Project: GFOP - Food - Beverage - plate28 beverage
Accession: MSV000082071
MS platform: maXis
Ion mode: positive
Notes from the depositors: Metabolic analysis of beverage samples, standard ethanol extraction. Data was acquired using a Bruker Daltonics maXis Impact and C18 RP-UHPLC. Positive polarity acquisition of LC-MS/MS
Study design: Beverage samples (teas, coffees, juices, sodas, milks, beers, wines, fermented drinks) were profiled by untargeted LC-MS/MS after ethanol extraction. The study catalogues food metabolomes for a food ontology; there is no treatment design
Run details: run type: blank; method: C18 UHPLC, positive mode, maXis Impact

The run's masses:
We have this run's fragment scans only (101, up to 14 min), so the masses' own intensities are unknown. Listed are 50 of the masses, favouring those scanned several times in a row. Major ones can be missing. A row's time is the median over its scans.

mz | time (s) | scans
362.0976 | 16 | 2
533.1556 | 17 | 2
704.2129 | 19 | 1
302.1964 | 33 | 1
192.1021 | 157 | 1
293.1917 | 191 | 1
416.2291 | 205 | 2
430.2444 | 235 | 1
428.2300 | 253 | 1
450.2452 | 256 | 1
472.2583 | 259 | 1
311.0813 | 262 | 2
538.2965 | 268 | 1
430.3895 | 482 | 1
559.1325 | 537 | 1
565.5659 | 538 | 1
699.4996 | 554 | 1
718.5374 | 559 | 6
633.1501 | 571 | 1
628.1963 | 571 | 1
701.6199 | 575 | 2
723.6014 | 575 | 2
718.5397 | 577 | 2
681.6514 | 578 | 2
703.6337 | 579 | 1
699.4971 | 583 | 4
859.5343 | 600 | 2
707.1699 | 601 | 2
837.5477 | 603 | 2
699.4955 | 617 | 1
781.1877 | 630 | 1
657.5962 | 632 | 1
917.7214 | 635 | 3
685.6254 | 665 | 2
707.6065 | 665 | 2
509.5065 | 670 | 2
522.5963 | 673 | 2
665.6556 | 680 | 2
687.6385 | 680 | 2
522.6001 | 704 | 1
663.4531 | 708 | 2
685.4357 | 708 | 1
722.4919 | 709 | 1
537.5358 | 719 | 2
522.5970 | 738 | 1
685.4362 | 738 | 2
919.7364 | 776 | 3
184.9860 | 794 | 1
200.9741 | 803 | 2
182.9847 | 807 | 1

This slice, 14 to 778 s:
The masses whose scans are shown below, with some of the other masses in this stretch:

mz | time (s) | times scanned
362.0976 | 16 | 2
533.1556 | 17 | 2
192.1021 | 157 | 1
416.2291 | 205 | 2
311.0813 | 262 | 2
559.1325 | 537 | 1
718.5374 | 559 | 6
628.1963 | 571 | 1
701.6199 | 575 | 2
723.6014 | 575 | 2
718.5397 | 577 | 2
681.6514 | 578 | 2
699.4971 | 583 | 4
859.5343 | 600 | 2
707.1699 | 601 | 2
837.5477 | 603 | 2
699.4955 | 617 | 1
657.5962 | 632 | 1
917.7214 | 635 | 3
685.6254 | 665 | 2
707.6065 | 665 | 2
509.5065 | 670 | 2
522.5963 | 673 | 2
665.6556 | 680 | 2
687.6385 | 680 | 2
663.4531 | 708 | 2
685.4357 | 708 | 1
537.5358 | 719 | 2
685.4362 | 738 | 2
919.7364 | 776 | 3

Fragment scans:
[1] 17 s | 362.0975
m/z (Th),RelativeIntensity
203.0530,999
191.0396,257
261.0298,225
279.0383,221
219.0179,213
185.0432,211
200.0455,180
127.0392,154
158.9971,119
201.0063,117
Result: Neutral losses: C6H10O5 to 200.0455. No formula scored well. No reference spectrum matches.

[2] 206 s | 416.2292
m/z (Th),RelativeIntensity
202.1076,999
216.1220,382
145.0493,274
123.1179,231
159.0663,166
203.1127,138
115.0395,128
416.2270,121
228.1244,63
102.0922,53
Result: Likely formula C20H33NO8 ([M+H]+, ion C20H34NO8+). A better scan would help confirm this. (p = 0.87).
Assigned peaks:
102.0922 C5H12NO+
115.0395 C5H7O3+
123.1179 C9H15+
145.0493 C6H9O4+
159.0663 C7H11O4+
202.1076 C9H16NO4+
216.1220 C10H18NO4+
228.1244 C11H18NO4+
416.2270 precursor

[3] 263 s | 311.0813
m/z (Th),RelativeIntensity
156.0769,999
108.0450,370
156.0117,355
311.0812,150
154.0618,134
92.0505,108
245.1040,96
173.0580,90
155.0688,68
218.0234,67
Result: Likely Sulfadimethoxine, COc1cc(NS(=O)(=O)c2ccc(N)cc2)nc(OC)n1 (C12H14N4O4S, [M+H]+). (p = 0.79). Likely class: Benzene and substituted derivatives.
Candidates for C12H14N4O4S [M+H]+, with the chance of each:
Sulfadimethoxine, COc1cc(NS(=O)(=O)c2ccc(N)cc2)nc(OC)n1: 0.79
sulphamoprine, COc1cc(OC)nc(NS(=O)(=O)c2ccc(N)cc2)n1: 0.09
Sulfadoxine, COc1ncnc(NS(=O)(=O)c2ccc(N)cc2)c1OC: 0.05
other: 0.07
Assigned peaks:
92.0505 C6H6N+ (*c1ccc(N)cc1)
108.0450 C6H6NO+
154.0618 C6H8N3O2+ (*Nc1cc(OC)nc(OC)n1)
156.0117 C6H6NO2S+ (*S(=O)(=O)c1ccc(N)cc1)
156.0769 C6H10N3O2+ (*Nc1cc(OC)nc(OC)n1)
218.0234 C6H8N3O4S+ (*S(=O)(=O)Nc1cc(OC)nc(OC)n1)
245.1040 C12H13N4O2+ (loss of H2O2S)
311.0812 precursor

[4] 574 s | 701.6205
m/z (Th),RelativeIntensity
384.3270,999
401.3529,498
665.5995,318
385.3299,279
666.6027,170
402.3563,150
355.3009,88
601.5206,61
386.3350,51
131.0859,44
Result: Best ion formula, uncertain: C44H81N2O4+. (p = 0.67). Likely class: Fatty Acyls.
Candidates for C44H80N2O4 [M+H]+, with the chance of each:
CCCCCCC(O)CCCCCCCCCCC(=O)NCc1cccc(CNC(=O)CCCCCCCCCCC(O)CCCCCC)c1: 0.28
CCCCCCC(O)CCCCCCCCCCC(=O)NCc1ccc(CNC(=O)CCCCCCCCCCC(O)CCCCCC)cc1: 0.17
CCCCCCCC(O)CCCCCCCCCC(=O)NCc1cccc(CNC(=O)CCCCCCCCCC(O)CCCCCCC)c1: 0.03
other: 0.52
Assigned peaks:
131.0859 C10H11+
355.3009 C25H39O+
384.3270 C26H42NO+
401.3529 C26H45N2O+
601.5206 C39H69O4+
665.5995 C44H77N2O2+ (loss of 2 H2O)
666.6027 C44H78N2O2+•

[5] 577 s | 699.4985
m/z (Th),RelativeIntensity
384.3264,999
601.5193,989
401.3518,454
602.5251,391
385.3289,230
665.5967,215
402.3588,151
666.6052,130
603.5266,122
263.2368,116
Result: Likely formula C39H71O8P ([M+H]+, ion C39H72O8P+). (p = 0.89). Likely class: Glycerophospholipids. A better scan would help confirm this.
Assigned peaks:
263.2368 C18H31O+
601.5193 C39H69O4+ (loss of H3PO4)

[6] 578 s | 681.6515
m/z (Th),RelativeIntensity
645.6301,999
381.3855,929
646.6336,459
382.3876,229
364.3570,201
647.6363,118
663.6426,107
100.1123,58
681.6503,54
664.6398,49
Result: Tentatively CCCCCCC(O)CCCCCCCCCCC(=O)NCCCCCCNC(=O)CCCCCCCCCCC(O)CCCCCC or a related isomer (C42H84N2O4, [M+H]+). (p = 0.51). Likely class: Fatty Acyls.
Assigned peaks:
100.1123 C6H14N+
364.3570 C24H46NO+
381.3855 C24H49N2O+
645.6301 C42H81N2O2+ (loss of 2 H2O)
663.6426 C42H83N2O3+ (loss of H2O)
681.6503 precursor

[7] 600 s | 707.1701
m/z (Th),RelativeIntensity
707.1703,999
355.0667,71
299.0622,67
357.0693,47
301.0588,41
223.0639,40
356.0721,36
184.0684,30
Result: Likely siloxane background ion. (p = 0.95)

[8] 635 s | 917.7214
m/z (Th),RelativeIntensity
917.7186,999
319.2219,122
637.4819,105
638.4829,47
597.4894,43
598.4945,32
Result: Best ion formula, uncertain: C57H98NaO7+. A better scan would help confirm this. (p = 0.86)

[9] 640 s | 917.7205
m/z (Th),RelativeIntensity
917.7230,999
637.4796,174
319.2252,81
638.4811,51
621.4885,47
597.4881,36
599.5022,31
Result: Best ion formula, uncertain: C57H98NaO7+.

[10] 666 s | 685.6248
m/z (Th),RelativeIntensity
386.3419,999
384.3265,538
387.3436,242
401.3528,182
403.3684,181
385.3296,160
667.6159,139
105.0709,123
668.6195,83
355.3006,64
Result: Best ion formula, uncertain: C44H81N2O3+. (p = 0.59).
Candidates for C44H80N2O3 [M+H]+, with the chance of each:
CCCCCCCCCCCCCCCCCC(=O)NCc1cccc(CNC(=O)CCCCCCCCCCC(O)CCCCCC)c1: 0.26
other: 0.74
Assigned peaks:
105.0709 C8H9+
355.3006 C25H39O+
384.3265 C26H42NO+
386.3419 C26H44NO+
401.3528 C26H45N2O+
403.3684 C26H47N2O+
667.6159 C44H79N2O2+ (loss of H2O)

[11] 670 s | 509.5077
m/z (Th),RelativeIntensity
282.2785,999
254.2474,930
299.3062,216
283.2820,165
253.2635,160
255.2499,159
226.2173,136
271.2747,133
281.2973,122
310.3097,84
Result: Tentatively N-[2-(tetradecanoylamino)ethyl]hexadecanamide, CCCCCCCCCCCCCCCC(=O)NCCNC(=O)CCCCCCCCCCCCC or a related isomer (C32H64N2O2, [M+H]+). (p = 0.50). Likely class: Fatty Acyls.
Assigned peaks:
226.2173 C14H28NO+
253.2635 C16H33N2+
254.2474 C16H32NO+
271.2747 C16H35N2O+
281.2973 C18H37N2+
282.2785 C18H36NO+
299.3062 C18H39N2O+
310.3097 C20H40NO+

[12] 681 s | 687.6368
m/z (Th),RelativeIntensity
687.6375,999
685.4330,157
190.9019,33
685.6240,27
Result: The ion is C42H84N2NaO3+. This ion alone may not settle the call.

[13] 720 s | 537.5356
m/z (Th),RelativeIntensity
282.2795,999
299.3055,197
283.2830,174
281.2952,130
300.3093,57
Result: Tentatively N-[2-(hexadecanoylamino)ethyl]hexadecanamide, CCCCCCCCCCCCCCCC(=O)NCCNC(=O)CCCCCCCCCCCCCCC or a related isomer (C34H68N2O2, [M+H]+). (p = 0.68). Likely class: Fatty Acyls.
Assigned peaks:
281.2952 C18H37N2+
282.2795 C18H36NO+
299.3055 C18H39N2O+

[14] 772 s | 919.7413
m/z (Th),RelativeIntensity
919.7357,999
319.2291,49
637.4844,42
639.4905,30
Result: Best ion formula, uncertain: C57H100NaO7+. A better scan would help confirm this. (p = 0.72).
Assigned peaks:
319.2291 C20H31O3+
919.7357 precursor

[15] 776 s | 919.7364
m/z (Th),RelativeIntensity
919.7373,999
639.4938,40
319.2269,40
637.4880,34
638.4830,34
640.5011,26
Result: Best ion formula, uncertain: C57H100NaO7+.
Assigned peaks:
637.4880 C41H65O5+
639.4938 C39H68NaO5+
640.5011 C39H69NaO5+•
919.7373 precursor

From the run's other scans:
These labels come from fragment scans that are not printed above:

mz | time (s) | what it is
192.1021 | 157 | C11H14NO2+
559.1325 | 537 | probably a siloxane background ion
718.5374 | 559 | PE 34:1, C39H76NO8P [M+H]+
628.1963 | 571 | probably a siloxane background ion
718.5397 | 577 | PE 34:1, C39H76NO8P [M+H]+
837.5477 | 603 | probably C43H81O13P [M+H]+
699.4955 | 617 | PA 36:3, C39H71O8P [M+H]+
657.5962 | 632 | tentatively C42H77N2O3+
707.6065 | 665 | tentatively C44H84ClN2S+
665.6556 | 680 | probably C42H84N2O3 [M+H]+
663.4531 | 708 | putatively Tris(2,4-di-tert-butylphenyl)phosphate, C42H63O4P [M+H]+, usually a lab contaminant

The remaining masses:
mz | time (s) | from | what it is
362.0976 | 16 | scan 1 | unlabelled
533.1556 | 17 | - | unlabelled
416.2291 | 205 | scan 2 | probably C20H33NO8 [M+H]+
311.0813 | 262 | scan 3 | likely Sulfadimethoxine, C12H14N4O4S [M+H]+, often an added standard
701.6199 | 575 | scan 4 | tentatively C44H81N2O4+
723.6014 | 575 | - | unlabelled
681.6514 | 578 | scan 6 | tentatively CCCCCCC(O)CCCCCCCCCCC(=O)NCCCCCCNC(=O)CCCCCCCCCCC(O)CCCCCC or an isomer, C42H84N2O4 [M+H]+, usually a lab contaminant
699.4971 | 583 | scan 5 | probably C39H71O8P [M+H]+
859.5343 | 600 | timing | probably [M+Na]+ of the molecule that gives 837.5477 (C43H81O13P)
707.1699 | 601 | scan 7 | probably a siloxane background ion
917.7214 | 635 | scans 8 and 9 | tentatively C57H98NaO7+
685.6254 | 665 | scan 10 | tentatively C44H81N2O3+
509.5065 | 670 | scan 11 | tentatively N-[2-(tetradecanoylamino)ethyl]hexadecanamide or an isomer, C32H64N2O2 [M+H]+, usually a lab contaminant
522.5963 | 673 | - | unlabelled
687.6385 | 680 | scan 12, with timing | probably [M+Na]+ of the molecule that gives 665.6556 (C42H84N2O3)
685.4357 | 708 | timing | probably [M+Na]+ of the molecule that gives 663.4531 (putatively Tris(2,4-di-tert-butylphenyl)phosphate), usually a lab contaminant
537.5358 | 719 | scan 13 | tentatively N-[2-(hexadecanoylamino)ethyl]hexadecanamide or an isomer, C34H68N2O2 [M+H]+, usually a lab contaminant
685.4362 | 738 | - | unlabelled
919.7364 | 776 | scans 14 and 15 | tentatively C57H100NaO7+

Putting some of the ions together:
- At 603 s, 2 masses probably come from one molecule, C43H81O13P: 837.5477 [M+H]+ and 859.5343 [M+Na]+.
- At 680 s, 2 masses probably come from one molecule, C42H84N2O3: 665.6556 [M+H]+ and 687.6385 [M+Na]+.
- At 708 s, 2 masses probably come from one molecule, putatively Tris(2,4-di-tert-butylphenyl)phosphate (C42H63O4P), usually a lab contaminant: 663.4531 [M+H]+ and 685.4357 [M+Na]+.